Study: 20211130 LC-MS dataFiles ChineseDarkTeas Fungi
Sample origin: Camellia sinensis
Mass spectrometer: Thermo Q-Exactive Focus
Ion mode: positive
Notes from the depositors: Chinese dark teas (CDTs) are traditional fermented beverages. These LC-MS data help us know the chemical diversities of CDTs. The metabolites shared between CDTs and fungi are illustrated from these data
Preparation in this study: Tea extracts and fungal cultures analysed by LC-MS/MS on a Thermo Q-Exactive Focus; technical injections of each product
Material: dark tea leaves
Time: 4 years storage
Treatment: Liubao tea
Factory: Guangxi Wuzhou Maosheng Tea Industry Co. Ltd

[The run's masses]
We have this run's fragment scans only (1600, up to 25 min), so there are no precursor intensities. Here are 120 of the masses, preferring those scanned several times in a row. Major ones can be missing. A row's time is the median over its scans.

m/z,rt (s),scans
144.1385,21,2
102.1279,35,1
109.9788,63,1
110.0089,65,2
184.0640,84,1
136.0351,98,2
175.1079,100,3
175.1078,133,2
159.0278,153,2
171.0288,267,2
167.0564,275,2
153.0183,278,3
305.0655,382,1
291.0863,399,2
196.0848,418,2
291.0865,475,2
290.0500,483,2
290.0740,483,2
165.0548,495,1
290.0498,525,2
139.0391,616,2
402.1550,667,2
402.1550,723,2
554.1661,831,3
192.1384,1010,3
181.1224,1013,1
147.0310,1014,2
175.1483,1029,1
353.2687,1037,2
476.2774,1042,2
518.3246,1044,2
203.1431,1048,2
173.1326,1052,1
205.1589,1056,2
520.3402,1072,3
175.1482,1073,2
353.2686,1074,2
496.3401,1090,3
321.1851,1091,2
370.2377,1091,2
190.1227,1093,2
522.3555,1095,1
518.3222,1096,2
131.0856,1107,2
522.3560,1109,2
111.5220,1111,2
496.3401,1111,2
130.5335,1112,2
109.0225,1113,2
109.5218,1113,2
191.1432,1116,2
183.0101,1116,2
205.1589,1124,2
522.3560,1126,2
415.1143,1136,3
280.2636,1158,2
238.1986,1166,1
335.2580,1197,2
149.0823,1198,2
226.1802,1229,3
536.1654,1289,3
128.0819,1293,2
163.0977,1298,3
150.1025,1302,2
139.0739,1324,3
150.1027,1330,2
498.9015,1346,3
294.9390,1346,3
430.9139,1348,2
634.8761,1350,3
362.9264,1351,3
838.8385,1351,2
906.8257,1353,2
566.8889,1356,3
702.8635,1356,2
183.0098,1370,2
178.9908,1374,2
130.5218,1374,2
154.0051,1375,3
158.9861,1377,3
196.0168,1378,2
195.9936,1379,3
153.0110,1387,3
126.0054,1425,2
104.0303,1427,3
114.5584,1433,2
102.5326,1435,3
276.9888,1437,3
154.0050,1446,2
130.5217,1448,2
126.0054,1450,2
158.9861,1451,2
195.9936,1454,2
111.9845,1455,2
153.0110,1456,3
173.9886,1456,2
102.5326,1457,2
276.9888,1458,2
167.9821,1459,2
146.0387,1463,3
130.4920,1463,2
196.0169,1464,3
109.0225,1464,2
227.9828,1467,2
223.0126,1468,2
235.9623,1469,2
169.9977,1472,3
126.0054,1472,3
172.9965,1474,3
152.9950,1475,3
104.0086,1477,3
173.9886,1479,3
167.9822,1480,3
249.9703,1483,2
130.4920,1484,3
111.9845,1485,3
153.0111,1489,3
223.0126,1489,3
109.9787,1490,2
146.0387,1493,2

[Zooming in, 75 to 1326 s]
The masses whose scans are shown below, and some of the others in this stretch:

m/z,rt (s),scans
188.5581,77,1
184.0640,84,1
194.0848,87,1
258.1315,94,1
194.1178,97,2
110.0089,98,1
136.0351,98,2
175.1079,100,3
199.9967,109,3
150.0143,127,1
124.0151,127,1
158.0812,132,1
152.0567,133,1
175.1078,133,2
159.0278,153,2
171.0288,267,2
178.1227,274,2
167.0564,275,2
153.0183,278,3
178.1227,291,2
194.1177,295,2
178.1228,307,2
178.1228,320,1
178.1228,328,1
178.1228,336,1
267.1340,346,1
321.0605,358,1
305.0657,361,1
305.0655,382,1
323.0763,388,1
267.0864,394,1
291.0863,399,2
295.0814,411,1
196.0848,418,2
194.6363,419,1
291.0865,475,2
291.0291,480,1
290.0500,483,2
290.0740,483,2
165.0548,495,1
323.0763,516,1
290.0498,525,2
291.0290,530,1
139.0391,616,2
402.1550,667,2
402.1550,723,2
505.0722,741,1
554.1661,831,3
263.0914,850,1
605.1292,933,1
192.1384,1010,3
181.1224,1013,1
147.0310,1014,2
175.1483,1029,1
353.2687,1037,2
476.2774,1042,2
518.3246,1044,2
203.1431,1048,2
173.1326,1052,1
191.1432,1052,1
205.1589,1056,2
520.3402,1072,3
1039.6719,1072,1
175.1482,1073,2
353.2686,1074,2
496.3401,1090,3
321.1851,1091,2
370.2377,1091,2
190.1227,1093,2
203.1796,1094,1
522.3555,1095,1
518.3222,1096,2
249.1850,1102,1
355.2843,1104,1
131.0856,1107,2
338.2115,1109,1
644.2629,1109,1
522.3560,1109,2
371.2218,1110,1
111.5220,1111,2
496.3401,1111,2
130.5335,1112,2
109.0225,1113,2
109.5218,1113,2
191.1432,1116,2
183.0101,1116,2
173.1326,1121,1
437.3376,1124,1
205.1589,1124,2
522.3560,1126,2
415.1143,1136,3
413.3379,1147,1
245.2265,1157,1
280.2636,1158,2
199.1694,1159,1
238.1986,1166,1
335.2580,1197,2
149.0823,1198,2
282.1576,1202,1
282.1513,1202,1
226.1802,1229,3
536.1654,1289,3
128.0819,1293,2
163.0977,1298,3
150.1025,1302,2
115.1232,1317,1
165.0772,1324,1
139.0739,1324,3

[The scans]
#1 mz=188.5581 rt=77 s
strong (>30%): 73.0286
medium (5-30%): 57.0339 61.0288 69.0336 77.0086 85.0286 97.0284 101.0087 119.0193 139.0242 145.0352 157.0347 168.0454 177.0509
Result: No annotation.

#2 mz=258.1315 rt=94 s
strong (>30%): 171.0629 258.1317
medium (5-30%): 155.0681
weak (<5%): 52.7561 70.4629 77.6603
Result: Best ion formula, uncertain: C10H21NNaO5+.
Fragment ions: 155.0681 C6H12NaO3+ | 171.0629 C6H12NaO4+ (C4H9NO lost) | 258.1317 precursor

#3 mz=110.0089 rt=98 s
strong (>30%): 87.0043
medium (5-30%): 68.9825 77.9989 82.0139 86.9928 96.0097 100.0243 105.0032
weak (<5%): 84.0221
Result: Likely magnesium adduct ion: MgC3H4NO2+.

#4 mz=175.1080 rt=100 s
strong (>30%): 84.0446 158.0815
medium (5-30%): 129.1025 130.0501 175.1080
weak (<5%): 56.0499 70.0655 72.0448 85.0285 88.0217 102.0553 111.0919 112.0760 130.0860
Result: [M+H]+ of C7H14N2O3, probably Theanine, CCNC(=O)CCC(N)C(=O)O. Likely class: Carboxylic acids and derivatives.
Fragment ions: 56.0499 C3H6N+ | 84.0446 C4H6NO+ (C3H9NO2 lost) | 129.1025 C6H13N2O+ (CH2O2 lost) | 130.0501 C5H8NO3+ (C2H7N lost) | 158.0815 C7H12NO3+ (NH3 lost) | 175.1080 precursor
Ranked candidates for C7H14N2O3 [M+H]+: Theanine, CCNC(=O)CCC(N)C(=O)O 0.88 | something else 0.12

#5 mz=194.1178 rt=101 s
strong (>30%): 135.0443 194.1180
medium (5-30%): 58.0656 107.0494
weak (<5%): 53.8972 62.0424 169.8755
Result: [M]+ of C11H16NO2; a weak lead is (4-carboxyphenyl)methyl-trimethylazanium, C[N+](C)(C)Cc1ccc(C(=O)O)cc1 or something close to it.
Fragment ions: 58.0656 C3H8N+ | 107.0494 C7H7O+ (C4H9NO lost) | 135.0443 C8H7O2+ (C3H9N lost) | 194.1180 precursor
Ranked candidates for C11H16NO2 [M]+: (4-carboxyphenyl)methyl-trimethylazanium, C[N+](C)(C)Cc1ccc(C(=O)O)cc1 0.35 | (3-carboxyphenyl)methyl-trimethylazanium, C[N+](C)(C)Cc1cccc(C(=O)O)c1 0.06 | something else 0.59

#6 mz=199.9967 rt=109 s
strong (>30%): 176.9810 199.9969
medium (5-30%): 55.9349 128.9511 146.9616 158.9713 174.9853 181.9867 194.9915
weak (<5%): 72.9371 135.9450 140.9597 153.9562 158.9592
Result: Likely inorganic or metal-containing ion.

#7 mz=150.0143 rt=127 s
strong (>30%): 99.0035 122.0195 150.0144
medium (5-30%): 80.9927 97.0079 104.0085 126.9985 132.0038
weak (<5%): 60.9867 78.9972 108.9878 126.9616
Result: Precursor loses H2O to 132.0038, CO to 122.0195.

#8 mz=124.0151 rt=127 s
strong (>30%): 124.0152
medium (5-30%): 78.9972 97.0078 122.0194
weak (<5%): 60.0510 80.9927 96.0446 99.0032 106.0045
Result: Precursor loses H2O to 106.0045.

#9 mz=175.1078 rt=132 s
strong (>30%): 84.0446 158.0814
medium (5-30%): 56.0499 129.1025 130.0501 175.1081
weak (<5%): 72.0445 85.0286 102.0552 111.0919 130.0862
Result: [M+H]+ of C7H14N2O3, probably Theanine, CCNC(=O)CCC(N)C(=O)O. Likely class: Carboxylic acids and derivatives.
Fragment ions: 56.0499 C3H6N+ | 84.0446 C4H6NO+ (C3H9NO2 lost) | 129.1025 C6H13N2O+ (CH2O2 lost) | 130.0501 C5H8NO3+ (C2H7N lost) | 158.0814 C7H12NO3+ (NH3 lost) | 175.1081 precursor
Ranked candidates for C7H14N2O3 [M+H]+: Theanine, CCNC(=O)CCC(N)C(=O)O 0.88 | something else 0.12

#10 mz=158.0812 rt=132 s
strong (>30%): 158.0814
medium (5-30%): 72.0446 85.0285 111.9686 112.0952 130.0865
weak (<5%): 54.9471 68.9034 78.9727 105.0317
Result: Appears at about the same time as scan 9, and the two masses fit one molecule, C7H14N2O3, as [M+H]+ there and [M+H-NH3]+ here. The ion is then C7H12NO3+.
Fragment ions: 72.0446 C3H6NO+ (C4H6O2 lost) | 85.0285 C4H5O2+ (C3H7NO lost) | 130.0865 C6H12NO2+ (CO lost) | 158.0814 precursor

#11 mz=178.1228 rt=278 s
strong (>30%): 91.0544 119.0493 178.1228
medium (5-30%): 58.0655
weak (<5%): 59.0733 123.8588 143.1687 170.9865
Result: The ion is C11H16NO+. Likely class: Benzene and substituted derivatives.
Fragment ions: 58.0655 C3H8N+ | 91.0544 C7H7+ (C4H9NO lost) | 119.0493 C8H7O+ (C3H9N lost) | 178.1228 precursor
Ranked candidates for C11H16NO [M]+: (3-formylphenyl)methyl-trimethylazanium, C[N+](C)(C)Cc1cccc(C=O)c1 0.34 | (2-formylphenyl)methyl-trimethylazanium, C[N+](C)(C)Cc1ccccc1C=O 0.27 | trimethyl(phenacyl)azanium, C[N+](C)(C)CC(=O)c1ccccc1 0.16 | (4-formylphenyl)methyl-trimethylazanium, C[N+](C)(C)Cc1ccc(C=O)cc1 0.04 | something else 0.19

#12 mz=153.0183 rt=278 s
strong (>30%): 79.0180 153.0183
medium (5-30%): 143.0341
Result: The ion is C7H5O4+.
Fragment ions: 79.0180 C5H3O+ (C2H2O3 lost) | 153.0183 precursor

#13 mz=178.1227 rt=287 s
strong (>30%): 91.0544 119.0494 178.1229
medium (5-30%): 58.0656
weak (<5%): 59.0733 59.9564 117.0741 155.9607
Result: The ion is C11H16NO+. Likely class: Benzene and substituted derivatives.
Fragment ions: 58.0656 C3H8N+ | 91.0544 C7H7+ (C4H9NO lost) | 119.0494 C8H7O+ (C3H9N lost) | 178.1229 precursor
Ranked candidates for C11H16NO [M]+: (3-formylphenyl)methyl-trimethylazanium, C[N+](C)(C)Cc1cccc(C=O)c1 0.34 | (2-formylphenyl)methyl-trimethylazanium, C[N+](C)(C)Cc1ccccc1C=O 0.27 | trimethyl(phenacyl)azanium, C[N+](C)(C)CC(=O)c1ccccc1 0.16 | (4-formylphenyl)methyl-trimethylazanium, C[N+](C)(C)Cc1ccc(C=O)cc1 0.04 | something else 0.19

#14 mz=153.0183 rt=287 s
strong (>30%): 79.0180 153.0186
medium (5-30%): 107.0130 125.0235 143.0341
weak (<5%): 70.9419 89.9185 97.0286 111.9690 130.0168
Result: [M+H-H2O]+ of C7H6O5: Gallic acid, O=C(O)c1cc(O)c(O)c(O)c1. Likely class: Benzene and substituted derivatives.
Fragment ions: 79.0180 C5H3O+ (C2H2O3 lost) | 97.0286 C5H5O2+ (C2O2 lost) | 125.0235 C6H5O3+ (CO lost) | 153.0186 precursor
Ranked candidates for C7H6O5 [M+H-H2O]+: Gallic acid, O=C(O)c1cc(O)c(O)c(O)c1 0.98 | something else 0.02

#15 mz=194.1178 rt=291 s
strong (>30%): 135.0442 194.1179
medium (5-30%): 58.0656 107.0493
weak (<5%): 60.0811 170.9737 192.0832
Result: Ion C11H16NO2+, likely [M]+ of C11H16NO2; structure open.
Fragment ions: 58.0656 C3H8N+ | 107.0493 C7H7O+ (C4H9NO lost) | 135.0442 C8H7O2+ (C3H9N lost) | 194.1179 precursor
Ranked candidates for C11H16NO2 [M]+: (4-carboxyphenyl)methyl-trimethylazanium, C[N+](C)(C)Cc1ccc(C(=O)O)cc1 0.52 | (3-carboxyphenyl)methyl-trimethylazanium, C[N+](C)(C)Cc1cccc(C(=O)O)c1 0.06 | something else 0.42

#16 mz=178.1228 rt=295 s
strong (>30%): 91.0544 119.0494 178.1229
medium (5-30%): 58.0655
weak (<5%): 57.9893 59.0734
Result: The ion is C11H16NO+. Likely class: Benzene and substituted derivatives.
Fragment ions: 58.0655 C3H8N+ | 91.0544 C7H7+ (C4H9NO lost) | 119.0494 C8H7O+ (C3H9N lost) | 178.1229 precursor
Ranked candidates for C11H16NO [M]+: (3-formylphenyl)methyl-trimethylazanium, C[N+](C)(C)Cc1cccc(C=O)c1 0.34 | (2-formylphenyl)methyl-trimethylazanium, C[N+](C)(C)Cc1ccccc1C=O 0.27 | trimethyl(phenacyl)azanium, C[N+](C)(C)CC(=O)c1ccccc1 0.16 | (4-formylphenyl)methyl-trimethylazanium, C[N+](C)(C)Cc1ccc(C=O)cc1 0.04 | something else 0.19

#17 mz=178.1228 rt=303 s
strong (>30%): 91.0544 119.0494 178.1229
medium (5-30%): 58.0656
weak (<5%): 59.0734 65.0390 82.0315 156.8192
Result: The ion is C11H16NO+.
Fragment ions: 58.0656 C3H8N+ | 91.0544 C7H7+ (C4H9NO lost) | 119.0494 C8H7O+ (C3H9N lost) | 178.1229 precursor
Ranked candidates for C11H16NO [M]+: (3-formylphenyl)methyl-trimethylazanium, C[N+](C)(C)Cc1cccc(C=O)c1 0.34 | (2-formylphenyl)methyl-trimethylazanium, C[N+](C)(C)Cc1ccccc1C=O 0.27 | trimethyl(phenacyl)azanium, C[N+](C)(C)CC(=O)c1ccccc1 0.16 | (4-formylphenyl)methyl-trimethylazanium, C[N+](C)(C)Cc1ccc(C=O)cc1 0.04 | something else 0.19

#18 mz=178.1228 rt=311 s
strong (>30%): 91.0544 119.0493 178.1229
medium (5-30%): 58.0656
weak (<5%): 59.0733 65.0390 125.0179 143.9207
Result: The ion is C11H16NO+.
Fragment ions: 58.0656 C3H8N+ | 91.0544 C7H7+ (C4H9NO lost) | 119.0493 C8H7O+ (C3H9N lost) | 178.1229 precursor
Ranked candidates for C11H16NO [M]+: (3-formylphenyl)methyl-trimethylazanium, C[N+](C)(C)Cc1cccc(C=O)c1 0.34 | (2-formylphenyl)methyl-trimethylazanium, C[N+](C)(C)Cc1ccccc1C=O 0.27 | trimethyl(phenacyl)azanium, C[N+](C)(C)CC(=O)c1ccccc1 0.16 | (4-formylphenyl)methyl-trimethylazanium, C[N+](C)(C)Cc1ccc(C=O)cc1 0.04 | something else 0.19

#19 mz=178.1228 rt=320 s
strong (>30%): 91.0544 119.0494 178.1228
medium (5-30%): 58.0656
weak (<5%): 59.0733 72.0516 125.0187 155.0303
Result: The ion is C11H16NO+. Likely class: Benzene and substituted derivatives.
Fragment ions: 58.0656 C3H8N+ | 91.0544 C7H7+ (C4H9NO lost) | 119.0494 C8H7O+ (C3H9N lost) | 178.1228 precursor
Ranked candidates for C11H16NO [M]+: (3-formylphenyl)methyl-trimethylazanium, C[N+](C)(C)Cc1cccc(C=O)c1 0.34 | (2-formylphenyl)methyl-trimethylazanium, C[N+](C)(C)Cc1ccccc1C=O 0.27 | trimethyl(phenacyl)azanium, C[N+](C)(C)CC(=O)c1ccccc1 0.16 | (4-formylphenyl)methyl-trimethylazanium, C[N+](C)(C)Cc1ccc(C=O)cc1 0.04 | something else 0.19

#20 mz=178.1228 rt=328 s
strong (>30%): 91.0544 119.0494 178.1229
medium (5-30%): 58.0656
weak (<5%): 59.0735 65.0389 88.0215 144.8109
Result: The ion is C11H16NO+. Likely class: Benzene and substituted derivatives.
Fragment ions: 58.0656 C3H8N+ | 91.0544 C7H7+ (C4H9NO lost) | 119.0494 C8H7O+ (C3H9N lost) | 178.1229 precursor
Ranked candidates for C11H16NO [M]+: (3-formylphenyl)methyl-trimethylazanium, C[N+](C)(C)Cc1cccc(C=O)c1 0.34 | (2-formylphenyl)methyl-trimethylazanium, C[N+](C)(C)Cc1ccccc1C=O 0.27 | trimethyl(phenacyl)azanium, C[N+](C)(C)CC(=O)c1ccccc1 0.16 | (4-formylphenyl)methyl-trimethylazanium, C[N+](C)(C)Cc1ccc(C=O)cc1 0.04 | something else 0.19

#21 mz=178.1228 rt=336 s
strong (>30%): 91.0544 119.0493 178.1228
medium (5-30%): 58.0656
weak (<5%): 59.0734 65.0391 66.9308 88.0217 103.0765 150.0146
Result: The ion is C11H16NO+.
Fragment ions: 58.0656 C3H8N+ | 91.0544 C7H7+ (C4H9NO lost) | 119.0493 C8H7O+ (C3H9N lost) | 178.1228 precursor
Ranked candidates for C11H16NO [M]+: (3-formylphenyl)methyl-trimethylazanium, C[N+](C)(C)Cc1cccc(C=O)c1 0.34 | (2-formylphenyl)methyl-trimethylazanium, C[N+](C)(C)Cc1ccccc1C=O 0.27 | trimethyl(phenacyl)azanium, C[N+](C)(C)CC(=O)c1ccccc1 0.16 | (4-formylphenyl)methyl-trimethylazanium, C[N+](C)(C)Cc1ccc(C=O)cc1 0.04 | something else 0.19

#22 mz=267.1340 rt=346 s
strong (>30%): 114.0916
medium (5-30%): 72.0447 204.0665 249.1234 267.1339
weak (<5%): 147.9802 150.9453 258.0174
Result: Ion C13H19N2O4+, likely [M+H]+ of C13H18N2O4; structure open.
Fragment ions: 72.0447 C3H6NO+ | 114.0916 C6H12NO+ | 204.0665 C11H10NO3+ | 249.1234 C13H17N2O3+ (H2O lost) | 267.1339 precursor

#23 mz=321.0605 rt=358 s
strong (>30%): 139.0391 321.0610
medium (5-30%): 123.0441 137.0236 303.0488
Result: The ion is C15H13O8+.
Fragment ions: 123.0441 C7H7O2+ | 137.0236 C7H5O3+ | 139.0391 C7H7O3+ | 321.0610 precursor

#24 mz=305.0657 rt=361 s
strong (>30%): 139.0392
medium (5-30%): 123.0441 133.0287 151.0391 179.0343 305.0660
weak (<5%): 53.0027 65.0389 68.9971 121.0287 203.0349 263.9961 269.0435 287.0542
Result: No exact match. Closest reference: teadenol A, C=C1C=C(C(=O)O)OC2Cc3c(O)cc(O)cc3OC12 ([M+H]+ 277.0707), shifted by +27.9949 (+CO). Formula C15H12O7, [M+H]+. The formula is firmer than the structure.
Fragment ions: 65.0389 C5H5+ | 68.9971 C3HO2+ | 121.0287 C7H5O2+ | 123.0441 C7H7O2+ | 133.0287 C8H5O2+ | 139.0392 C7H7O3+ | 151.0391 C8H7O3+ | 179.0343 C9H7O4+ | 305.0660 precursor

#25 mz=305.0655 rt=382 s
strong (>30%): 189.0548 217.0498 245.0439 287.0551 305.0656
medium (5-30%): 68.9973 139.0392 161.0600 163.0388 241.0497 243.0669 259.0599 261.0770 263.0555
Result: The ion is C15H13O7+.
Fragment ions: 68.9973 C3HO2+ | 139.0392 C7H7O3+ | 161.0600 C10H9O2+ | 163.0388 C9H7O3+ | 189.0548 C11H9O3+ | 217.0498 C12H9O4+ (C3H4O3 lost) | 241.0497 C14H9O4+ (CH2O2 + H2O lost) | 245.0439 C13H9O5+ (C2H4O2 lost) | 259.0599 C14H11O5+ (CH2O2 lost) | 261.0770 C14H13O5+ (CO2 lost) | 263.0555 C13H11O6+ (C2H2O lost) | 287.0551 C15H11O6+ (H2O lost) | 305.0656 precursor

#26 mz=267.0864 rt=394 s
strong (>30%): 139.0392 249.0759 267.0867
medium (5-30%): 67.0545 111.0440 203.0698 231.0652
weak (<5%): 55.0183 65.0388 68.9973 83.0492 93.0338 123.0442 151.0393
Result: Ion C13H15O6+, likely [M+H]+ of C13H14O6; structure open.
Fragment ions: 67.0545 C5H7+ | 68.9973 C3HO2+ | 83.0492 C5H7O+ | 93.0338 C6H5O+ | 111.0440 C6H7O2+ | 123.0442 C7H7O2+ | 139.0392 C7H7O3+ | 203.0698 C12H11O3+ (CH2O2 + H2O lost) | 231.0652 C13H11O4+ (2 H2O lost) | 249.0759 C13H13O5+ (H2O lost) | 267.0867 precursor

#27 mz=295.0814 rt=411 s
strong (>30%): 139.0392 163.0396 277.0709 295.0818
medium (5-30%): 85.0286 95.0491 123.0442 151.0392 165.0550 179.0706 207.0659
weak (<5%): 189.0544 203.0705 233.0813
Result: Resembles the [M+H]+ spectrum of teadenol A (C=C1C=C(C(=O)O)OC2Cc3c(O)cc(O)cc3OC12, m/z 277.0707); the precursor differs by +H2O. Ion formula C14H15O7+. The scaffold is a hypothesis.
Fragment ions: 95.0491 C6H7O+ | 123.0442 C7H7O2+ | 139.0392 C7H7O3+ | 151.0392 C8H7O3+ | 163.0396 C9H7O3+ | 165.0550 C9H9O3+ | 203.0705 C12H11O3+ (C2H4O4 lost) | 277.0709 C14H13O6+ (H2O lost) | 295.0818 precursor

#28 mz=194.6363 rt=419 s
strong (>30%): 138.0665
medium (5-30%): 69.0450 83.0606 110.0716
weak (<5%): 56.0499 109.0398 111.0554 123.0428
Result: No confident match or formula.

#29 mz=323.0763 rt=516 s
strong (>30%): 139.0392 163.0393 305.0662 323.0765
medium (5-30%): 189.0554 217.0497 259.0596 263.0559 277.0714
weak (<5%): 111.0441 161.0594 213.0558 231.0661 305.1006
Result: Ion C15H15O8+, likely [M+H]+ of C15H14O8; structure open. Likely class: Benzopyrans.
Fragment ions: 111.0441 C6H7O2+ | 139.0392 C7H7O3+ | 163.0393 C9H7O3+ | 189.0554 C11H9O3+ | 217.0497 C12H9O4+ | 259.0596 C14H11O5+ (CH2O2 + H2O lost) | 263.0559 C13H11O6+ (C2H4O2 lost) | 277.0714 C14H13O6+ (CH2O2 lost) | 305.0662 C15H13O7+ (H2O lost) | 323.0765 precursor
Ranked candidates for C15H14O8 [M+H]+: O=C(O)CC1OC(=O)C=C1C1Oc2cc(O)cc(O)c2CC1O 0.09 | O=C1C=C(C2Oc3cc(O)cc(O)c3CC2O)CC(C(=O)O)O1 0.09 | O=C(O)CC12OC(=O)CC1OC1Cc3c(O)cc(O)cc3OC12 0.09 | 2-(3,4-dihydroxyphenyl)-4H-chromene-2,3,3,5,7-pentol, Oc1cc(O)c2c(c1)OC(O)(c1ccc(O)c(O)c1)C(O)(O)C2 0.04 | Leucodelphinidin, Oc1cc(O)c2c(c1)OC(c1cc(O)c(O)c(O)c1)C(O)C2O 0.03 | something else 0.66

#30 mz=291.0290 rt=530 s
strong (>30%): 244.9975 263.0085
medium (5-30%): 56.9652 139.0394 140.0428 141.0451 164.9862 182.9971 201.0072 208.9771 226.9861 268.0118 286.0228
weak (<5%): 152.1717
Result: Low-mass fragments fit 141.0451 C9H5N2+, 139.0394 C7H7O3+.

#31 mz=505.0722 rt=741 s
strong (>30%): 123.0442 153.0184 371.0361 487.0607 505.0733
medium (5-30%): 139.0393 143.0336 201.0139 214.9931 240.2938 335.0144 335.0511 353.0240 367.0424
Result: Best formula C14H13FN8O12 as [M+H]+; not identified further.
Fragment ions: 123.0442 C7H7O2+ | 139.0393 C7H7O3+ | 143.0336 C6H7O4+ | 153.0184 C7H5O4+ | 201.0139 C6H5N2O6+ | 487.0607 C14H12FN8O11+ (H2O lost) | 505.0733 precursor

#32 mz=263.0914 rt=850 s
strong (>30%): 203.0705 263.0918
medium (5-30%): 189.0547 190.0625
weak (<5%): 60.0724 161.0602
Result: Ion C14H15O5+, likely [M+H]+ of C14H14O5; structure open.
Fragment ions: 189.0547 C11H9O3+ (C3H6O2 lost) | 190.0625 C11H10O3+• | 203.0705 C12H11O3+ (C2H4O2 lost) | 263.0918 precursor

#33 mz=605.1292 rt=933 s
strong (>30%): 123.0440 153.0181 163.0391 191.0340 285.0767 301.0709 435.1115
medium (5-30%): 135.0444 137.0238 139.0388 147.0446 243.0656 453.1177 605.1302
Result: Ion C31H25O13+, likely [M+H]+ of C31H24O13; structure open. Likely class: Flavonoids.
Fragment ions: 123.0440 C7H7O2+ | 135.0444 C8H7O2+ | 137.0238 C7H5O3+ | 139.0388 C7H7O3+ | 147.0446 C9H7O2+ | 153.0181 C7H5O4+ | 163.0391 C9H7O3+ | 191.0340 C10H7O4+ | 243.0656 C14H11O4+ | 285.0767 C16H13O5+ | 301.0709 C16H13O6+ | 453.1177 C24H21O9+ | 605.1302 precursor
Ranked candidates for C31H24O13 [M+H]+: O=C1CC(c2ccc(O)c(O)c2)c2c(cc(O)c3c2OC(c2ccc(O)c(O)c2)C(OC(=O)c2cc(O)c(O)c(O)c2)C3)O1 (in silico) 0.13 | O=C1CC(c2ccc(O)c(O)c2)c2c(O)cc3c(c2O1)CC(OC(=O)c1cc(O)c(O)c(O)c1)C(c1ccc(O)c(O)c1)O3 (in silico) 0.04 | something else 0.83

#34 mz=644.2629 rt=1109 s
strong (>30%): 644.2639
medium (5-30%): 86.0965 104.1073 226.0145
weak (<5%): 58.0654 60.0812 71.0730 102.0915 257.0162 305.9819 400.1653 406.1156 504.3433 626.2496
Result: Level 4: C32H37F3N5O4P | [M+H]+.
Fragment ions: 58.0654 C3H8N+ | 60.0812 C3H10N+ | 86.0965 C5H12N+ | 102.0915 C5H12NO+ | 104.1073 C5H14NO+ | 626.2496 C32H36F3N5O3P+ (H2O lost) | 644.2639 precursor

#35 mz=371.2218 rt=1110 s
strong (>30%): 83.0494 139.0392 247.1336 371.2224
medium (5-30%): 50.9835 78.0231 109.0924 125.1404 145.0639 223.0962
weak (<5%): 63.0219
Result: The ion is C23H31O4+.
Fragment ions: 83.0494 C5H7O+ | 139.0392 C7H7O3+ | 223.0962 C12H15O4+ | 247.1336 C15H19O3+ | 371.2224 precursor

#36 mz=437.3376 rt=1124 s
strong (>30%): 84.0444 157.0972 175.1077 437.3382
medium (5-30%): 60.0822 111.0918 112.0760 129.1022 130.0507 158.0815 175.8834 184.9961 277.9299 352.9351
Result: Ion C25H45N2O4+, likely [M+H]+ of C25H44N2O4; structure open. Likely class: Carboxylic acids and derivatives.
Fragment ions: 84.0444 C4H6NO+ | 111.0918 C6H11N2+ | 112.0760 C6H10NO+ | 129.1022 C6H13N2O+ | 130.0507 C5H8NO3+ | 157.0972 C7H13N2O2+ | 158.0815 C7H12NO3+ | 175.1077 C7H15N2O3+ | 437.3382 precursor

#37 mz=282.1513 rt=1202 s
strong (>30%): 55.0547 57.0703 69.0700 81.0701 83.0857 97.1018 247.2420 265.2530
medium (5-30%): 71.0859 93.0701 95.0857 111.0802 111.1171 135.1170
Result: Low-mass fragments fit 135.1170 C10H15+, 111.1171 C8H15+, 111.0802 C7H11O+, 97.1018 C7H13+, 95.0857 C7H11+, 93.0701 C7H9+, 83.0857 C6H11+, 81.0701 C6H9+, 71.0859 C5H11+, 69.0700 C5H9+, 57.0703 C4H9+, 55.0547 C4H7+.

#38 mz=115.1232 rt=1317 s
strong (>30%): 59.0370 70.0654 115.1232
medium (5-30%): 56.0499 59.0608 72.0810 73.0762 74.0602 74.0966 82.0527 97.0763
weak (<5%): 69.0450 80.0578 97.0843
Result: The ion is C6H15N2+. Likely class: Organonitrogen compounds.
Fragment ions: 56.0499 C3H6N+ (C3H9N lost) | 59.0608 C2H7N2+ (C4H8 lost) | 70.0654 C4H8N+ (C2H7N lost) | 72.0810 C4H10N+ (C2H5N lost) | 73.0762 C3H9N2+ (C3H6 lost) | 74.0966 C4H12N+ (C2H3N lost) | 115.1232 precursor

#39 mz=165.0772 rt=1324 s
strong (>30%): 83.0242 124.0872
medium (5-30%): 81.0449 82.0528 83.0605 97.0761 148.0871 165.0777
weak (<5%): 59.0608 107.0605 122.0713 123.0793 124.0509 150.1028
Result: Best ion formula, uncertain: C7H9N4O+. Some main peaks are unassigned, so the spectrum may be mixed.

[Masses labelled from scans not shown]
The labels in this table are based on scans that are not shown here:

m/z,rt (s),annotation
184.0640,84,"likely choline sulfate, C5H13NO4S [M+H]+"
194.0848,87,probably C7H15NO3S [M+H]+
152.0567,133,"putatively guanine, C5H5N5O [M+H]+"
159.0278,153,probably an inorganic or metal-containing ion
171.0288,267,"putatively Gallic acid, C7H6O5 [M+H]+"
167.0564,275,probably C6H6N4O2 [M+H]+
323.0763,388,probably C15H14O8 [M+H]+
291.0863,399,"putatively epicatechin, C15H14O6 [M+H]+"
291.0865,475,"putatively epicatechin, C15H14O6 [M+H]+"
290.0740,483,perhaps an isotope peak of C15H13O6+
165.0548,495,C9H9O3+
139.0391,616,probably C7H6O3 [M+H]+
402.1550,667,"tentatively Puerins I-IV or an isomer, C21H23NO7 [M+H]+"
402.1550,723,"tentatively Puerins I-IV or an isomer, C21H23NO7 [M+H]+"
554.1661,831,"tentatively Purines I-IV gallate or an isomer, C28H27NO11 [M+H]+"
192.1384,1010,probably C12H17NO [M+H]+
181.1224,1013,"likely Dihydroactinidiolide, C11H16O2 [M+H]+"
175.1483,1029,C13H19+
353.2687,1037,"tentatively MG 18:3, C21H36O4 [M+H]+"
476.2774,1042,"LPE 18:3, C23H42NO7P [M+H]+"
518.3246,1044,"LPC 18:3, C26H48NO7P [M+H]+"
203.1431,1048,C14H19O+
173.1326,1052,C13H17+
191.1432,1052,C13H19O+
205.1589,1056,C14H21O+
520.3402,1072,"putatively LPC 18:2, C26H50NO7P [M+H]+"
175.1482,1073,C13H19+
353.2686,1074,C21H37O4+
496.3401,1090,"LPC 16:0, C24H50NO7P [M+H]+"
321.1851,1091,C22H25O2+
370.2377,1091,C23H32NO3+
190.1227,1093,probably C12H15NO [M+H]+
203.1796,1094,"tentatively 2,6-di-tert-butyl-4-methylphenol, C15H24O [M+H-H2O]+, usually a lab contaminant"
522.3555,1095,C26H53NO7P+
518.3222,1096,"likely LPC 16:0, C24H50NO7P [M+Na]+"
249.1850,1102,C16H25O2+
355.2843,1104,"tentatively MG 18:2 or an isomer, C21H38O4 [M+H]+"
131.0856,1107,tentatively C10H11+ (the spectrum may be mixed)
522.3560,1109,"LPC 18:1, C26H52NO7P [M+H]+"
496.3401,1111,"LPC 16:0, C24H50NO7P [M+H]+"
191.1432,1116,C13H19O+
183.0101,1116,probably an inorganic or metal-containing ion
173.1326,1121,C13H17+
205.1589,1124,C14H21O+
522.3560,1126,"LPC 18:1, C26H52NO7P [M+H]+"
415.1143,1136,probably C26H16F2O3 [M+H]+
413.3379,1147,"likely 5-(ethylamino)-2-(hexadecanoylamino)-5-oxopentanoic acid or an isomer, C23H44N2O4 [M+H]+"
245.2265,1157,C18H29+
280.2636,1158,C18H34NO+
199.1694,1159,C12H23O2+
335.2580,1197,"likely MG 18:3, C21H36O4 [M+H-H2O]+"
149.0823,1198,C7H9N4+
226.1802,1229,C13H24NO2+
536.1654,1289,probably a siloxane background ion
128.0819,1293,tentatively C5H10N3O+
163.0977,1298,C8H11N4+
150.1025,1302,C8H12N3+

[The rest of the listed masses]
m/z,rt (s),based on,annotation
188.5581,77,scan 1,unknown
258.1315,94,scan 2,tentatively C10H21NNaO5+
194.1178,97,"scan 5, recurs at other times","tentatively (4-carboxyphenyl)methyl-trimethylazanium or an isomer, C11H16NO2 [M]+, usually a lab contaminant (perhaps background, or a peak's tail)"
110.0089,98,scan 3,probably a magnesium adduct ion
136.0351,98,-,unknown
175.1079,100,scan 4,"likely Theanine, C7H14N2O3 [M+H]+"
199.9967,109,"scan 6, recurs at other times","probably an inorganic or metal-containing ion (perhaps background, or a peak's tail)"
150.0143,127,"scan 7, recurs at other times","unknown (perhaps background, or a peak's tail)"
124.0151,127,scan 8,unknown
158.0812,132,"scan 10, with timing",probably [M+H-NH3]+ of the molecule that gives 175.1078 (likely Theanine)
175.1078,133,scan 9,"likely Theanine, C7H14N2O3 [M+H]+"
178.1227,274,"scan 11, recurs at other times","C11H16NO+ (perhaps background, or a peak's tail)"
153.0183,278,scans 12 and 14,"Gallic acid, C7H6O5 [M+H-H2O]+"
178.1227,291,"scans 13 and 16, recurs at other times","C11H16NO+ (perhaps background, or a peak's tail)"
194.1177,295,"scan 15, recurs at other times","probably C11H16NO2 [M]+ (perhaps background, or a peak's tail)"
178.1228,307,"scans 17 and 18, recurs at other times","C11H16NO+ (perhaps background, or a peak's tail)"
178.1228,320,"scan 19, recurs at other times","C11H16NO+ (perhaps background, or a peak's tail)"
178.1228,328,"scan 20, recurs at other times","C11H16NO+ (perhaps background, or a peak's tail)"
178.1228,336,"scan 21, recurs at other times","C11H16NO+ (perhaps background, or a peak's tail)"
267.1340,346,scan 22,probably C13H18N2O4 [M+H]+
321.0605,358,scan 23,C15H13O8+
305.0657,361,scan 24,probably C15H12O7 [M+H]+
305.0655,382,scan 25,C15H13O7+
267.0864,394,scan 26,probably C13H14O6 [M+H]+
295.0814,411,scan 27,C14H15O7+
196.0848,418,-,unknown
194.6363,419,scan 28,unknown
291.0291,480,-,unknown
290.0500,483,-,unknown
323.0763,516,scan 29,probably C15H14O8 [M+H]+
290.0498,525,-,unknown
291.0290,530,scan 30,unknown
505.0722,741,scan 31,probably C14H13FN8O12 [M+H]+
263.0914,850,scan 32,probably C14H14O5 [M+H]+
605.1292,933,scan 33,probably C31H24O13 [M+H]+
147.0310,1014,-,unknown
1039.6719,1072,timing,probably [2M+H]+ of the molecule that gives 520.3402 (putatively LPC 18:2)
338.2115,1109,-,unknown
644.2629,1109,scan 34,probably C32H37F3N5O4P [M+H]+
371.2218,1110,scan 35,C23H31O4+
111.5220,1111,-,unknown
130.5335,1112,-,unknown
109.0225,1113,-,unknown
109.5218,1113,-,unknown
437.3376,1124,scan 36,probably C25H44N2O4 [M+H]+
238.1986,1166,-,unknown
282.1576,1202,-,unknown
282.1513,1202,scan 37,unknown
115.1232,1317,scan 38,C6H15N2+
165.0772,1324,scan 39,tentatively C7H9N4O+ (the spectrum may be mixed)
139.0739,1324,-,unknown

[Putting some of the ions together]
- At 133 s, 2 masses probably come from one molecule, likely Theanine (C7H14N2O3): 175.1078 [M+H]+ and 158.0812 [M+H-NH3]+.
- At 1072 s, 2 masses probably come from one molecule, putatively LPC 18:2 (C26H50NO7P): 520.3402 [M+H]+ and 1039.6719 [2M+H]+.